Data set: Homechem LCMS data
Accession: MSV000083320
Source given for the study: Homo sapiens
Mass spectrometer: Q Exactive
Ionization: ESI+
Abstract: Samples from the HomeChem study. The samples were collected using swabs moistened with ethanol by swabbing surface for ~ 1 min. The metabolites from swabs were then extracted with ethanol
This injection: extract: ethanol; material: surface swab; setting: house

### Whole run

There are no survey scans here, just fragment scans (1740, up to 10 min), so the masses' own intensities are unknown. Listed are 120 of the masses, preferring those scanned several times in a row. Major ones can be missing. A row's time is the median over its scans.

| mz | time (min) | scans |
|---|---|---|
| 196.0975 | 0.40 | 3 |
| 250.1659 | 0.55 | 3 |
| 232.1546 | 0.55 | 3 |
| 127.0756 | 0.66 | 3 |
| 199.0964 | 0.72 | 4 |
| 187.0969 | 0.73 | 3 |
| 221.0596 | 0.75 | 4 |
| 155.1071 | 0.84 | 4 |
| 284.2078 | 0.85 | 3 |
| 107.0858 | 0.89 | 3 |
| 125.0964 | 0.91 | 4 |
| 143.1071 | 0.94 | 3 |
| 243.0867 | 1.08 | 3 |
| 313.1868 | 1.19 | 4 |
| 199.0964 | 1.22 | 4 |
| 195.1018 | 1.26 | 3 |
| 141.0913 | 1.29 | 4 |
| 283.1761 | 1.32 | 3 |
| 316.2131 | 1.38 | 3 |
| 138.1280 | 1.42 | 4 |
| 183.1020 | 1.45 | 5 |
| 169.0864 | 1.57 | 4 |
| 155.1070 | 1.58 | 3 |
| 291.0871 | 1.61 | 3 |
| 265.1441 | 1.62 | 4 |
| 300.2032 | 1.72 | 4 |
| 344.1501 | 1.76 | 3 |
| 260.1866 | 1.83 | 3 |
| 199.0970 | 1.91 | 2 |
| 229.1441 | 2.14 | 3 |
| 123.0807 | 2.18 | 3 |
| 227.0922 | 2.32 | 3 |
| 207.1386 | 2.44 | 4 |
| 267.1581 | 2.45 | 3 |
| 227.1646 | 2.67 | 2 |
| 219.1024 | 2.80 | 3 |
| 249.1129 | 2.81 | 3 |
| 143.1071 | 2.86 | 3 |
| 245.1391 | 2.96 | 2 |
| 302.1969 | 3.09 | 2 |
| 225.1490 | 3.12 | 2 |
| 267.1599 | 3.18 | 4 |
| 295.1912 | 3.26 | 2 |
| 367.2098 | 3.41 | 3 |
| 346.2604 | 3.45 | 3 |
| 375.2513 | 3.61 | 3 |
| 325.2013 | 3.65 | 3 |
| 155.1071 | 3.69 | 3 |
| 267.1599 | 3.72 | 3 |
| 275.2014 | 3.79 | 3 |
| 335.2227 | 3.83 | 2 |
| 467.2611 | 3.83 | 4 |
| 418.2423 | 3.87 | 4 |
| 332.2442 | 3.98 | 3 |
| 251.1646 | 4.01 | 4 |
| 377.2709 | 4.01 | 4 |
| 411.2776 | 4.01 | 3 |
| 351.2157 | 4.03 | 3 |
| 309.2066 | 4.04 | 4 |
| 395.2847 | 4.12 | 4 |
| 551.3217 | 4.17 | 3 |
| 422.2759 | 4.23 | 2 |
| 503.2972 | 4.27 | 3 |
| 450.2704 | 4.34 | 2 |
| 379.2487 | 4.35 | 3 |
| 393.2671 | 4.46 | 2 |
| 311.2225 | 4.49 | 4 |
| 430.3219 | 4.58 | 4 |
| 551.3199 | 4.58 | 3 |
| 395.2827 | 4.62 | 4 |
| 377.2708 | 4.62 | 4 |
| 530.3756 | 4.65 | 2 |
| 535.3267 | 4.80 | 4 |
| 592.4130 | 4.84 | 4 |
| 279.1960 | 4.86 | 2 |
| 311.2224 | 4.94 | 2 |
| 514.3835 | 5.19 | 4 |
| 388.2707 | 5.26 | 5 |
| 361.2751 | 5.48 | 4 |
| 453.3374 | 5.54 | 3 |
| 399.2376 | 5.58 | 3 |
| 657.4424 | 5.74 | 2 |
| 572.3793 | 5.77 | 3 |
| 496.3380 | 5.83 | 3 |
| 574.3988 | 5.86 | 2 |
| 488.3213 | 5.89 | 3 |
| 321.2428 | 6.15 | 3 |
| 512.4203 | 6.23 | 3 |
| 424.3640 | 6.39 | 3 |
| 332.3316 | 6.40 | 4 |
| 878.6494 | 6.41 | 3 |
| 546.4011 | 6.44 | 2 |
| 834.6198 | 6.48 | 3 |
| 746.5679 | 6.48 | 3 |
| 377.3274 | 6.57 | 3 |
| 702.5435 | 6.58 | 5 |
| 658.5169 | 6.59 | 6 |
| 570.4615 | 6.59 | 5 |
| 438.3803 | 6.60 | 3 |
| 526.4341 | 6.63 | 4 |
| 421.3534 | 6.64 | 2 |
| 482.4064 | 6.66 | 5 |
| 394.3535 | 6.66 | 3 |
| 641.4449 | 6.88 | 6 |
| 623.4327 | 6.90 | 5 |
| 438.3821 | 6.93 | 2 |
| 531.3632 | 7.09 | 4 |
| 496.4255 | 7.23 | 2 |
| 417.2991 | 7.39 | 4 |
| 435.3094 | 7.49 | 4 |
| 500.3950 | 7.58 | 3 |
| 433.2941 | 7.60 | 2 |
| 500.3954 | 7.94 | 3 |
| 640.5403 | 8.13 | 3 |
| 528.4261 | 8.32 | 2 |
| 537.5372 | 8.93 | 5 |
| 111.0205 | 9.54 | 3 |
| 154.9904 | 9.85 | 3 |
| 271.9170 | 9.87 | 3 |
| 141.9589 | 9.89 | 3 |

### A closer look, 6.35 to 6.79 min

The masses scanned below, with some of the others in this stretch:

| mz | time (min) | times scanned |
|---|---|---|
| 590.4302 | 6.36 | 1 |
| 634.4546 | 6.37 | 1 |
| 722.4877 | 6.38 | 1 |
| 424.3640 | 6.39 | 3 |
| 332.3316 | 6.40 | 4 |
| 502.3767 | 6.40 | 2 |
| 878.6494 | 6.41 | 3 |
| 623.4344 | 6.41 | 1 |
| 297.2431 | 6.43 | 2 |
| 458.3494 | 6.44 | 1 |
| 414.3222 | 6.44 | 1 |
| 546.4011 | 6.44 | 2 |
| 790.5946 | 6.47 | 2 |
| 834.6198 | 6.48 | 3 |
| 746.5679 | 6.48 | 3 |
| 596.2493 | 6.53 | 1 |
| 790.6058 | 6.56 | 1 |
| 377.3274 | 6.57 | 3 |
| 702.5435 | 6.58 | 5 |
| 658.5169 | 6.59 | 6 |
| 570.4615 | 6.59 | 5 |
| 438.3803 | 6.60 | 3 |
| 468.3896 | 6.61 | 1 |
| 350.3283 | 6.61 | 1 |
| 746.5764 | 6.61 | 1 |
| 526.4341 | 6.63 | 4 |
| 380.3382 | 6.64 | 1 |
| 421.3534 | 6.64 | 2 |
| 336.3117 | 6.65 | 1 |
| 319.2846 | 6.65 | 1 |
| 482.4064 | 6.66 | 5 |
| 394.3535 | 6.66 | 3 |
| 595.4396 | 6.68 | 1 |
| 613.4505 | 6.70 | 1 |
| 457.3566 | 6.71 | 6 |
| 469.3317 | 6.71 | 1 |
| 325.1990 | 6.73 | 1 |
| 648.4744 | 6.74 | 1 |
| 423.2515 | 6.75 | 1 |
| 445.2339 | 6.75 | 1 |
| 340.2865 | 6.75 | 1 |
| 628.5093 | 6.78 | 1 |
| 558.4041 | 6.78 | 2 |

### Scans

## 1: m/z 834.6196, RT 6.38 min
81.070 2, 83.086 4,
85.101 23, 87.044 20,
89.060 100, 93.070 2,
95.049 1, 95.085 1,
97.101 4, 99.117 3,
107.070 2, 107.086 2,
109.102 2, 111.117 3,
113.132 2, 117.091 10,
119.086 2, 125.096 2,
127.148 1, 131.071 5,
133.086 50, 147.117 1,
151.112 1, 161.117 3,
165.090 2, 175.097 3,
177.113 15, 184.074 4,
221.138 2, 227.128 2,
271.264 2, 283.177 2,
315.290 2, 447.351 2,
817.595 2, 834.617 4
[M+NH4]+ of C41H84O15; a weak lead is CCCCCCCCCCCCCOCCOCCOCCOCCOCCOCCOCCOCCOCCOCCOCCOCCOCCOCCO or something close to it. Confidence 0.51. Likely class: Organooxygen compounds.
Peak formulas, by exact mass:
  85.101: C6H13+
  87.044: C4H7O2+
  89.060: C4H9O2+
  97.101: C7H13+
  117.091: C6H13O2+
  131.071: C6H11O3+
  133.086: C6H13O3+
  177.113: C8H17O4+
  834.617: precursor
Ranked candidates for C41H84O15 [M+NH4]+:
  CCCCCCCCCCCCCOCCOCCOCCOCCOCCOCCOCCOCCOCCOCCOCCOCCOCCOCCO: 37%
  CC(C)CCCCCCCCCCOCCOCCOCCOCCOCCOCCOCCOCCOCCOCCOCCOCCOCCOCCO: 5%
  not listed: 58%

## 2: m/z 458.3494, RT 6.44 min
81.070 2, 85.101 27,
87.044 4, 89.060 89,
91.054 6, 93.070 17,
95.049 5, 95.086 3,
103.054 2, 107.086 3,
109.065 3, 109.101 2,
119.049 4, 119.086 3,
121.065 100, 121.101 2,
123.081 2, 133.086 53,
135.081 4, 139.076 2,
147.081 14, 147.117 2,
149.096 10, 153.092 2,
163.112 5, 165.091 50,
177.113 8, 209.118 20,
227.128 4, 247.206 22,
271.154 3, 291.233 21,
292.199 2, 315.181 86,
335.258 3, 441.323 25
Ion C25H48NO6+, likely [M+NH4]+ of C25H44O6; structure open. Confidence 1.00. Likely class: Benzene and substituted derivatives.
Peak formulas, by exact mass:
  85.101: C6H13+
  91.054: C7H7+
  93.070: C7H9+
  95.049: C6H7O+
  121.065: C8H9O+
  147.081: C10H11O+
  149.096: C10H13O+
  163.112: C11H15O+
  165.091: C10H13O2+
  209.118: C12H17O3+
  227.128: C12H19O4+
  247.206: C17H27O+
  315.181: C16H27O6+
  441.323: C25H45O6+
Ranked candidates for C25H44O6 [M+NH4]+:
  CCCCCCC(C)(C)c1ccc(OCCOCCOCCOCCOCCO)cc1: 28%
  CCCCCCCCCc1ccc(OCCOCCOCCOCCOCCO)cc1: 14%
  not listed: 58%

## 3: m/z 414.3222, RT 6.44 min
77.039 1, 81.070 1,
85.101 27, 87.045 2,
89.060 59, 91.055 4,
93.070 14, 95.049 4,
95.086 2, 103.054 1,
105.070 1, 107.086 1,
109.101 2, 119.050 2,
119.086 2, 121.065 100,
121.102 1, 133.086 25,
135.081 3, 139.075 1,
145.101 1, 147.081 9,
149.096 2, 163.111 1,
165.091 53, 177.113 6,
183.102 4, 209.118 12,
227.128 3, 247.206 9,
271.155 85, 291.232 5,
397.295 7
Ion C23H44NO5+, likely [M+NH4]+ of C23H40O5; structure open. Confidence 1.00.
Peak formulas, by exact mass:
  85.101: C6H13+
  93.070: C7H9+
  121.065: C8H9O+
  147.081: C10H11O+
  165.091: C10H13O2+
  209.118: C12H17O3+
  271.155: C14H23O5+
  397.295: C23H41O5+

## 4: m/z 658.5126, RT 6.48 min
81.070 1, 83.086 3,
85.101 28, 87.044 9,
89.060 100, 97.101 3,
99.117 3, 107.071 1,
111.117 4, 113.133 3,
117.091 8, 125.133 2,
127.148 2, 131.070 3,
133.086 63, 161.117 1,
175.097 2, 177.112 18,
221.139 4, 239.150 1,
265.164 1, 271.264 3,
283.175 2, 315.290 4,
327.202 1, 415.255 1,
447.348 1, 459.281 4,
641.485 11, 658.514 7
[M+NH4]+ of C33H68O11; a weak lead is C13-Alcohol-10-ethoxylate, CCCCCCCCCCCCCOCCOCCOCCOCCOCCOCCOCCOCCOCCOCCO or something close to it. Confidence 0.52. Likely class: Organooxygen compounds.
Peak formulas, by exact mass:
  85.101: C6H13+
  87.044: C4H7O2+
  89.060: C4H9O2+
  117.091: C6H13O2+
  133.086: C6H13O3+
  177.112: C8H17O4+
  459.281: C20H43O11+
  641.485: C33H69O11+
  658.514: precursor
Ranked candidates for C33H68O11 [M+NH4]+:
  C13-Alcohol-10-ethoxylate, CCCCCCCCCCCCCOCCOCCOCCOCCOCCOCCOCCOCCOCCOCCO: 41%
  CC(C)CCCCCCCCCCOCCOCCOCCOCCOCCOCCOCCOCCOCCOCCO: 5%
  not listed: 54%

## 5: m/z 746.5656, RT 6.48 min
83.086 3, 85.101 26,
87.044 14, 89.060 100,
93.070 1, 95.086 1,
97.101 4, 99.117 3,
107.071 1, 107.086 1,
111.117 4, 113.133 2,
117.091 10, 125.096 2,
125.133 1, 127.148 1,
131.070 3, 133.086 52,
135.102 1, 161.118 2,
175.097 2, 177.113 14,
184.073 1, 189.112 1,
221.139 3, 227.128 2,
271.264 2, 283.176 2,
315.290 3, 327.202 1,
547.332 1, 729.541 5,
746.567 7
[M+NH4]+ of C37H76O13; a weak lead is CCCCCCCCCCCCCOCCOCCOCCOCCOCCOCCOCCOCCOCCOCCOCCOCCO or something close to it. Confidence 0.51.
Peak formulas, by exact mass:
  85.101: C6H13+
  87.044: C4H7O2+
  89.060: C4H9O2+
  97.101: C7H13+
  117.091: C6H13O2+
  133.086: C6H13O3+
  177.113: C8H17O4+
  729.541: C37H77O13+
  746.567: precursor
Ranked candidates for C37H76O13 [M+NH4]+:
  CCCCCCCCCCCCCOCCOCCOCCOCCOCCOCCOCCOCCOCCOCCOCCOCCO: 37%
  CC(C)CCCCCCCCCCOCCOCCOCCOCCOCCOCCOCCOCCOCCOCCOCCOCCO: 4%
  not listed: 59%

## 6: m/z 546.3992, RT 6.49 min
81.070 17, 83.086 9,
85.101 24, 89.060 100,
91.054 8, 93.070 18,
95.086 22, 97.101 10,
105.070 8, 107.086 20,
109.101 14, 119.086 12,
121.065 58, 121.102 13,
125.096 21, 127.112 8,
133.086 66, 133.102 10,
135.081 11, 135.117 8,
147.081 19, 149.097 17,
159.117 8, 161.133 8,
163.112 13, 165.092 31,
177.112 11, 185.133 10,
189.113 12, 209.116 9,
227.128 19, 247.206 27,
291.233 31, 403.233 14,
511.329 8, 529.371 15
[M+NH4]+ of C29H52O8; a weak lead is CCCCCCCCCc1ccc(OCCOCCOCCOCCOCCOCCOCCO)cc1 or something close to it. Confidence 0.52.
Peak formulas, by exact mass:
  81.070: C6H9+
  83.086: C6H11+
  85.101: C6H13+
  91.054: C7H7+
  93.070: C7H9+
  95.086: C7H11+
  97.101: C7H13+
  105.070: C8H9+
  107.086: C8H11+
  109.101: C8H13+
  119.086: C9H11+
  121.065: C8H9O+
  127.112: C8H15O+
  133.102: C10H13+
  135.117: C10H15+
  147.081: C10H11O+
  149.097: C10H13O+
  159.117: C12H15+
  161.133: C12H17+
  163.112: C11H15O+
  165.092: C10H13O2+
  185.133: C14H17+
  189.113: C9H17O4+
  227.128: C12H19O4+
  247.206: C17H27O+
  291.233: C19H31O2+
  403.233: C20H35O8+
Ranked candidates for C29H52O8 [M+NH4]+:
  CCCCCCCCCc1ccc(OCCOCCOCCOCCOCCOCCOCCO)cc1: 23%
  CCCCCCC(C)(C)c1ccc(OCCOCCOCCOCCOCCOCCOCCO)cc1: 11%
  CCCCCCCCCc1ccccc1OCCOCCOCCOCCOCCOCCOCCO: 5%
  CCC(C)CCC(CC)c1ccc(OCCOCCOCCOCCOCCOCCOCCO)cc1: 4%
  not listed: 57%

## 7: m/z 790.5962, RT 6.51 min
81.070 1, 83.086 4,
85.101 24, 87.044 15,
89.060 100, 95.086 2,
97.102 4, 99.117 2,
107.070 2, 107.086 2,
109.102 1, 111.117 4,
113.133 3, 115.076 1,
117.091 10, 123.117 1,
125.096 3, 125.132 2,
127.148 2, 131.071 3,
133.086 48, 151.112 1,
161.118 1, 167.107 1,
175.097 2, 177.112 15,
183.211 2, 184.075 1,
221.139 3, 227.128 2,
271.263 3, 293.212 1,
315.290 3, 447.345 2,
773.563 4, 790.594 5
Ion C39H84NO14+, likely [M+NH4]+ of C39H80O14; structure open. Confidence 0.84.
Peak formulas, by exact mass:
  85.101: C6H13+
  87.044: C4H7O2+
  89.060: C4H9O2+
  97.102: C7H13+
  111.117: C8H15+
  117.091: C6H13O2+
  133.086: C6H13O3+
  177.112: C8H17O4+
  790.594: precursor
Ranked candidates for C39H80O14 [M+NH4]+:
  CCCCCCCCCCCCCOCCOCCOCCOCCOCCOCCOCCOCCOCCOCCOCCOCCOCCO: 45%
  CC(C)CCCCCCCCCCOCCOCCOCCOCCOCCOCCOCCOCCOCCOCCOCCOCCOCCO: 5%
  not listed: 50%

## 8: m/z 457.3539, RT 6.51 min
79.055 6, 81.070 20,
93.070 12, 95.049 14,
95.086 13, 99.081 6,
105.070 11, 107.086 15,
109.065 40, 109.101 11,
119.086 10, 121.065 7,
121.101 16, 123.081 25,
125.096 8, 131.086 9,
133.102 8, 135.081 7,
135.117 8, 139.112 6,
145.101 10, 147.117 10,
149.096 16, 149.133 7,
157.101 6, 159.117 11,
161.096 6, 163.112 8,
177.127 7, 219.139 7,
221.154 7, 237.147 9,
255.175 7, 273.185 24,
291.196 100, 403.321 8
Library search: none. Ranked ion formulas (unconfirmed): C26H49O6+ 0.29; C27H45N4O2+ 0.15. Small ions: 159.117 C12H15+, 157.101 C12H13+, 149.133 C11H17+, 149.096 C10H13O+, 147.117 C11H15+, 145.101 C11H13+, 135.117 C10H15+, 133.102 C10H13+, 131.086 C10H11+, 119.086 C9H11+, 109.101 C8H13+, 107.086 C8H11+, 105.070 C8H9+, 95.086 C7H11+, 95.049 C6H7O+, 93.070 C7H9+, 81.070 C6H9+, 79.055 C6H7+.

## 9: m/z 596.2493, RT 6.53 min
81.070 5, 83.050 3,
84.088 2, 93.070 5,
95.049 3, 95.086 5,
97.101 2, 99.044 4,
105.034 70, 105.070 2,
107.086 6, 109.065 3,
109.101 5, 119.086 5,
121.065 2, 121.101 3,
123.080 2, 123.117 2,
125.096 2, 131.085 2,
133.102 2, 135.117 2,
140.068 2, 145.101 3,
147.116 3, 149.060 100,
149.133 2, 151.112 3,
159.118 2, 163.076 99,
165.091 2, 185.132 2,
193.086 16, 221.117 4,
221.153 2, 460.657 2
Ion C32H38NO10+, likely [M+NH4]+ of C32H34O10; structure open. Confidence 0.86.
Peak formulas, by exact mass:
  81.070: C6H9+
  93.070: C7H9+
  95.086: C7H11+
  105.034: C7H5O+
  107.086: C8H11+
  109.101: C8H13+
  119.086: C9H11+
  149.060: C9H9O2+
  163.076: C10H11O2+
  193.086: C11H13O3+

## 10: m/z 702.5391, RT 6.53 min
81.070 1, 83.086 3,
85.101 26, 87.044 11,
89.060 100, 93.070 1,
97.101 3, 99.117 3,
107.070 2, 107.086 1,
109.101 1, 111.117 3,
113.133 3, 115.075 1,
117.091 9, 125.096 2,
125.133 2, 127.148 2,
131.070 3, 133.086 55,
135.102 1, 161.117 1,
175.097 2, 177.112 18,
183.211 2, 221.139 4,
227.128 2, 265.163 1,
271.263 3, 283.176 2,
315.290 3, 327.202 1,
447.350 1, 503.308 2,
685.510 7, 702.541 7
Ion C35H76NO12+, likely [M+NH4]+ of C35H72O12; structure open. Confidence 0.80.
Peak formulas, by exact mass:
  85.101: C6H13+
  87.044: C4H7O2+
  89.060: C4H9O2+
  117.091: C6H13O2+
  133.086: C6H13O3+
  177.112: C8H17O4+
  685.510: C35H73O12+
  702.541: precursor
Ranked candidates for C35H72O12 [M+NH4]+:
  CCCCCCCCCCCCCOCCOCCOCCOCCOCCOCCOCCOCCOCCOCCOCCO: 47%
  CC(C)CCCCCCCCCCOCCOCCOCCOCCOCCOCCOCCOCCOCCOCCOCCO: 4%
  not listed: 49%

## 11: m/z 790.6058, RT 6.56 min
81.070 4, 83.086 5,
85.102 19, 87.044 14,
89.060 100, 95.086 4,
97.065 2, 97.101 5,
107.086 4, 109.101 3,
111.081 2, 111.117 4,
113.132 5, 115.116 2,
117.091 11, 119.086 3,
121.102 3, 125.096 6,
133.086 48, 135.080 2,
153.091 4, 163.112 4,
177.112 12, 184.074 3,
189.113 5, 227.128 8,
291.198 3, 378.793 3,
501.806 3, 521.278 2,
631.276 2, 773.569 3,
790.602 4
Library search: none. Formula: undetermined. Small ions: 97.101 C7H13+, 89.060 C4H9O2+, 87.044 C4H7O2+, 85.102 C6H13+. Often a marker: 89.060 (polyethylene glycol unit); isomers are possible.

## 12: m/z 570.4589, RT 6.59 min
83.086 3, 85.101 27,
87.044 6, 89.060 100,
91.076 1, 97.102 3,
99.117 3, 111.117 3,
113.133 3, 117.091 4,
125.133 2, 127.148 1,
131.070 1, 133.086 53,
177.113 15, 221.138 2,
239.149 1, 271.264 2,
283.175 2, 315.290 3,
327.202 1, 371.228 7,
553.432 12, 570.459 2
Ion C29H64NO9+, likely [M+NH4]+ of C29H60O9; structure open. Confidence 0.98.
Peak formulas, by exact mass:
  85.101: C6H13+
  87.044: C4H7O2+
  89.060: C4H9O2+
  117.091: C6H13O2+
  133.086: C6H13O3+
  177.113: C8H17O4+
  371.228: C16H35O9+
  553.432: C29H61O9+
  570.459: precursor
Ranked candidates for C29H60O9 [M+NH4]+:
  CCCCCCCCCCCCCOCCOCCOCCOCCOCCOCCOCCOCCO: 24%
  CCCCCCCCCCCCOCCOCCOCCOCCOCCOCCOCCOCCOC: 4%
  CC(C)CCCCCCCCCCOCCOCCOCCOCCOCCOCCOCCOCCO: 3%
  not listed: 69%

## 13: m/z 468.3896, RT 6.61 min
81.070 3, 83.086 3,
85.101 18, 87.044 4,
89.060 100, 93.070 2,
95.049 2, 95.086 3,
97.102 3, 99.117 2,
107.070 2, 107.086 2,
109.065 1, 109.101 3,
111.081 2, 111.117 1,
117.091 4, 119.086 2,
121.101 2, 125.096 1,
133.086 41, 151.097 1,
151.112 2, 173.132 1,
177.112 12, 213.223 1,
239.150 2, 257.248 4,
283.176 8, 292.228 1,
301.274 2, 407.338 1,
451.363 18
Ion C24H54NO7+, likely [M+NH4]+ of C24H50O7; structure open. Confidence 0.81. Likely class: Organooxygen compounds.
Peak formulas, by exact mass:
  85.101: C6H13+
  257.248: C16H33O2+
  283.176: C12H27O7+
  451.363: C24H51O7+
Ranked candidates for C24H50O7 [M+NH4]+:
  Hexaethylene glycol monododecyl ether, CCCCCCCCCCCCOCCOCCOCCOCCOCCOCCO: 38%
  CCCCCCCCCCC(C)OCCOCCOCCOCCOCCOCCO (in silico): 5%
  not listed: 57%

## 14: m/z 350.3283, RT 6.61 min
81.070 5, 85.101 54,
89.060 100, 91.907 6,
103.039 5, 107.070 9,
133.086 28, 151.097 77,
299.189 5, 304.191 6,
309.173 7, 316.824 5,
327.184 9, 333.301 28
[M+NH4]+ of C19H40O4; a weak lead is 2-[2-(2-tridecoxyethoxy)ethoxy]ethanol, CCCCCCCCCCCCCOCCOCCOCCO or something close to it. Confidence 0.56.
Peak formulas, by exact mass:
  81.070: C6H9+
  85.101: C6H13+
  103.039: C4H7O3+
  107.070: C4H11O3+
  151.097: C6H15O4+
  333.301: C19H41O4+

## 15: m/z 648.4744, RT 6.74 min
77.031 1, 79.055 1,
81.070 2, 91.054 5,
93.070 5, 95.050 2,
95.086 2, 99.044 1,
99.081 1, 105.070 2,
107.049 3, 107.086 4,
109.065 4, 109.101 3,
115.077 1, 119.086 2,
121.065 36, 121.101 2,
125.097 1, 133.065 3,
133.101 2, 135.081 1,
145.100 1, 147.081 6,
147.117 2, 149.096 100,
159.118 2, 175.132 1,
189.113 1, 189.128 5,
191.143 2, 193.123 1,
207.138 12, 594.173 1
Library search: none. Ranked ion formulas (unconfirmed): C40H62N3O4+ 0.10. Small ions: 149.096 C10H13O+, 93.070 C7H9+.

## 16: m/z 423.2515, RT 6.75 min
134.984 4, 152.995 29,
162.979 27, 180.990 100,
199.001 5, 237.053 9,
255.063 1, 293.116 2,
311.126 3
[M+H]+ of C20H39O7P; best candidate, uncertain: dibutyl 2-dibutoxyphosphorylbutanedioate, CCCCOC(=O)CC(C(=O)OCCCC)P(=O)(OCCCC)OCCCC. Confidence 0.64. Likely class: Organic phosphonic acids and derivatives.
Peak formulas, by exact mass:
  152.995: C3H6O5P+
  162.979: C4H4O5P+
  180.990: C4H6O6P+
  199.001: C4H8O7P+
  237.053: C8H14O6P+
Ranked candidates for C20H39O7P [M+H]+:
  dibutyl 2-dibutoxyphosphorylbutanedioate, CCCCOC(=O)CC(C(=O)OCCCC)P(=O)(OCCCC)OCCCC: 64%
  not listed: 36%

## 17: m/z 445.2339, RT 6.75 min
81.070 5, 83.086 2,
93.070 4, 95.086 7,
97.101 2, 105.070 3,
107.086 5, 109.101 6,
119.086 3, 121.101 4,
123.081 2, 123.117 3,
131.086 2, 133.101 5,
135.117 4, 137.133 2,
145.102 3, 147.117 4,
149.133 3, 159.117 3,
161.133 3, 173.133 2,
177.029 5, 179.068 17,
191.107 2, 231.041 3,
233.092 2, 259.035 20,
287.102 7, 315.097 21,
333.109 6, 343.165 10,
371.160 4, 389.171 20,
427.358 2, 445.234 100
Comes out with scan 16, and the two masses fit one molecule, C20H39O7P, as [M+H]+ there and [M+Na]+ here. That would make the ion C20H39NaO7P+.
Peak formulas, by exact mass:
  81.070: C6H9+
  83.086: C6H11+
  93.070: C7H9+
  95.086: C7H11+
  97.101: C7H13+
  105.070: C8H9+
  107.086: C8H11+
  109.101: C8H13+
  119.086: C9H11+
  123.117: C9H15+
  131.086: C10H11+
  133.101: C10H13+
  135.117: C10H15+
  137.133: C10H17+
  145.102: C11H13+
  147.117: C11H15+
  149.133: C11H17+
  159.117: C12H15+
  161.133: C12H17+
  173.133: C13H17+
  177.029: C4H11NaO4P+
  179.068: C8H12NaO3+
  191.107: C12H15O2+
  231.041: C7H13NaO5P+
  233.092: C8H19NaO4P+
  259.035: C8H13NaO6P+
  287.102: C11H21NaO5P+
  315.097: C12H21NaO6P+
  333.109: C12H23NaO7P+
  343.165: C15H29NaO5P+
  371.160: C16H29NaO6P+
  389.171: C16H31NaO7P+
  445.234: precursor
Ranked candidates for C20H39O7P [M+Na]+:
  dibutyl 2-dibutoxyphosphorylbutanedioate, CCCCOC(=O)CC(C(=O)OCCCC)P(=O)(OCCCC)OCCCC: 54%
  CC(C)COC(=O)CC(C(=O)OCC(C)C)P(=O)(OCC(C)C)OCC(C)C (in silico): 6%
  not listed: 40%

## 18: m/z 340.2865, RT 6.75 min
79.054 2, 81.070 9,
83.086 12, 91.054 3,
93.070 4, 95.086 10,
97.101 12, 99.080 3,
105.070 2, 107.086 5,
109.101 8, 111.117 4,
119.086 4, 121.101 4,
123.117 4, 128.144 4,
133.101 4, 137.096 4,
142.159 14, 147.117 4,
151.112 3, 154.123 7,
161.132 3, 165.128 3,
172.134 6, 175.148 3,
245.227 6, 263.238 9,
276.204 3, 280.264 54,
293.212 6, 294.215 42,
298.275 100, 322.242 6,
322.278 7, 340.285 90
Ion formula probably C20H38NO3+. Confidence 0.79.
Peak formulas, by exact mass:
  81.070: C6H9+
  83.086: C6H11+
  95.086: C7H11+
  97.101: C7H13+
  107.086: C8H11+
  109.101: C8H13+
  111.117: C8H15+
  133.101: C10H13+
  142.159: C9H20N+
  154.123: C9H16NO+
  172.134: C9H18NO2+
  245.227: C18H29+
  263.238: C18H31O+
  280.264: C18H34NO+
  298.275: C18H36NO2+
  340.285: precursor

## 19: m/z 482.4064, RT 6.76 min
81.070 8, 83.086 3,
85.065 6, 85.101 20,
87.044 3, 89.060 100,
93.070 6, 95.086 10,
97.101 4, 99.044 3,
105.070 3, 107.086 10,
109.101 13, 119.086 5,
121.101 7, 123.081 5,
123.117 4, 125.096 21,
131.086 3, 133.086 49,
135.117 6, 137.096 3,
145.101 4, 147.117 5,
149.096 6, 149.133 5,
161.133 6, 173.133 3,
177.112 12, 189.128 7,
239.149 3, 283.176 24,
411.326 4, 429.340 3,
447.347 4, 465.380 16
Ion C25H56NO7+, likely [M+NH4]+ of C25H52O7; structure open. Confidence 0.93. Likely class: Organooxygen compounds. A better scan would help confirm this.
Peak formulas, by exact mass:
  81.070: C6H9+
  85.065: C5H9O+
  85.101: C6H13+
  93.070: C7H9+
  95.086: C7H11+
  97.101: C7H13+
  107.086: C8H11+
  109.101: C8H13+
  119.086: C9H11+
  123.117: C9H15+
  135.117: C10H15+
  145.101: C11H13+
  147.117: C11H15+
  149.096: C10H13O+
  149.133: C11H17+
  161.133: C12H17+
  189.128: C13H17O+
  283.176: C12H27O7+
  465.380: C25H53O7+

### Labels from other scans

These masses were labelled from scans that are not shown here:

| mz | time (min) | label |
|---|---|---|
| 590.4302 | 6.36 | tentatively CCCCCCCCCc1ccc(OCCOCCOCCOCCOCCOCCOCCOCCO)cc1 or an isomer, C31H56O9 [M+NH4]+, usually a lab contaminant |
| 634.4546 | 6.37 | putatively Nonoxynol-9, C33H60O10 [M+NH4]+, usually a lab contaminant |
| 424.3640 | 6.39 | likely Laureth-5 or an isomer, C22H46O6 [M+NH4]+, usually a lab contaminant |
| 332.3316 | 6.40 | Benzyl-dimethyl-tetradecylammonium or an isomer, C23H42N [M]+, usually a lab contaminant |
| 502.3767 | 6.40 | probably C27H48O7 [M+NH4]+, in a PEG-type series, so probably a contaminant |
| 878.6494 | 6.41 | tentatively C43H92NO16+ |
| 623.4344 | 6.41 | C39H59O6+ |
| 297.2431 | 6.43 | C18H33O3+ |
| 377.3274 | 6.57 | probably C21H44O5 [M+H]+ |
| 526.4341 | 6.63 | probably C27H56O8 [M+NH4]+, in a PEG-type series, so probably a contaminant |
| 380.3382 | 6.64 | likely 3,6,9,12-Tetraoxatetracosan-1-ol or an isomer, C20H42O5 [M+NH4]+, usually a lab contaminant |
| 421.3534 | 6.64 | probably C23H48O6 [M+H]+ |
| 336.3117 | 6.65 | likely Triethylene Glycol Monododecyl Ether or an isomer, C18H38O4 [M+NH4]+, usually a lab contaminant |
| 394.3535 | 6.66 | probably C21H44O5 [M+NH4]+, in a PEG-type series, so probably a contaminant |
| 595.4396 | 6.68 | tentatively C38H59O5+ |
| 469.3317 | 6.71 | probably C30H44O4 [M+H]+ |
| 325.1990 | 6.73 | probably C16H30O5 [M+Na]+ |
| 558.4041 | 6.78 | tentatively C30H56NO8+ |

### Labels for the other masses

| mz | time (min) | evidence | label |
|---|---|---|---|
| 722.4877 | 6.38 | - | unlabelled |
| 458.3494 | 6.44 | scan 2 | probably C25H44O6 [M+NH4]+, in a PEG-type series, so probably a contaminant |
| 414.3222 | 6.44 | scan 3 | probably C23H40O5 [M+NH4]+, in a PEG-type series, so probably a contaminant |
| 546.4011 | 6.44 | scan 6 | tentatively CCCCCCCCCc1ccc(OCCOCCOCCOCCOCCOCCOCCO)cc1 or an isomer, C29H52O8 [M+NH4]+, usually a lab contaminant |
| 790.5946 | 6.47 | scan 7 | probably C39H80O14 [M+NH4]+ |
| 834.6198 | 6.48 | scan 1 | tentatively CCCCCCCCCCCCCOCCOCCOCCOCCOCCOCCOCCOCCOCCOCCOCCOCCOCCOCCO or an isomer, C41H84O15 [M+NH4]+, usually a lab contaminant |
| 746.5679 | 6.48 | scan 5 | tentatively CCCCCCCCCCCCCOCCOCCOCCOCCOCCOCCOCCOCCOCCOCCOCCOCCO or an isomer, C37H76O13 [M+NH4]+, usually a lab contaminant |
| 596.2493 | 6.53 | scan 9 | probably C32H34O10 [M+NH4]+ |
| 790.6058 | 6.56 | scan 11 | unlabelled |
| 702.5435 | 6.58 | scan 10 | probably C35H72O12 [M+NH4]+ |
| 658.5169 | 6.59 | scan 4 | tentatively C13-Alcohol-10-ethoxylate or an isomer, C33H68O11 [M+NH4]+, usually a lab contaminant |
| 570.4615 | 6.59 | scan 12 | probably C29H60O9 [M+NH4]+, in a PEG-type series, so probably a contaminant |
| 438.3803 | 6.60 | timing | probably [M+NH4]+ of the molecule that gives 421.3534 (C23H48O6) |
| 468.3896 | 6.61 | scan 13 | probably C24H50O7 [M+NH4]+ |
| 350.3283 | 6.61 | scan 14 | tentatively 2-[2-(2-tridecoxyethoxy)ethoxy]ethanol or an isomer, C19H40O4 [M+NH4]+, usually a lab contaminant |
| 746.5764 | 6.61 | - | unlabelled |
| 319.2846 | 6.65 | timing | probably [M+H]+ of the molecule that gives 336.3117 (likely Triethylene Glycol Monododecyl Ether or an isomer), usually a lab contaminant |
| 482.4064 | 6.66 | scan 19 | probably C25H52O7 [M+NH4]+, in a PEG-type series, so probably a contaminant |
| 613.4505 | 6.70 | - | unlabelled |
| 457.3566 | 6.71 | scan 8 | unlabelled |
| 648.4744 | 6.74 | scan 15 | unlabelled |
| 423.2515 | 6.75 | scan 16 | tentatively dibutyl 2-dibutoxyphosphorylbutanedioate, C20H39O7P [M+H]+, usually a lab contaminant |
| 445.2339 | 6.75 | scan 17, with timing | probably [M+Na]+ of the molecule that gives 423.2515 (tentatively dibutyl 2-dibutoxyphosphorylbutanedioate), usually a lab contaminant |
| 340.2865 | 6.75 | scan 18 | tentatively C20H38NO3+ |
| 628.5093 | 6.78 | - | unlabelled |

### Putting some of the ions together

- At 6.64 min, 2 masses probably come from one molecule, C23H48O6: 421.3534 [M+H]+ and 438.3803 [M+NH4]+.
- At 6.65 min, 2 masses probably come from one molecule, likely Triethylene Glycol Monododecyl Ether or an isomer (C18H38O4), usually a lab contaminant: 336.3117 [M+NH4]+ and 319.2846 [M+H]+.
- At 6.75 min, 2 masses probably come from one molecule, tentatively dibutyl 2-dibutoxyphosphorylbutanedioate (C20H39O7P), usually a lab contaminant: 423.2515 [M+H]+ and 445.2339 [M+Na]+.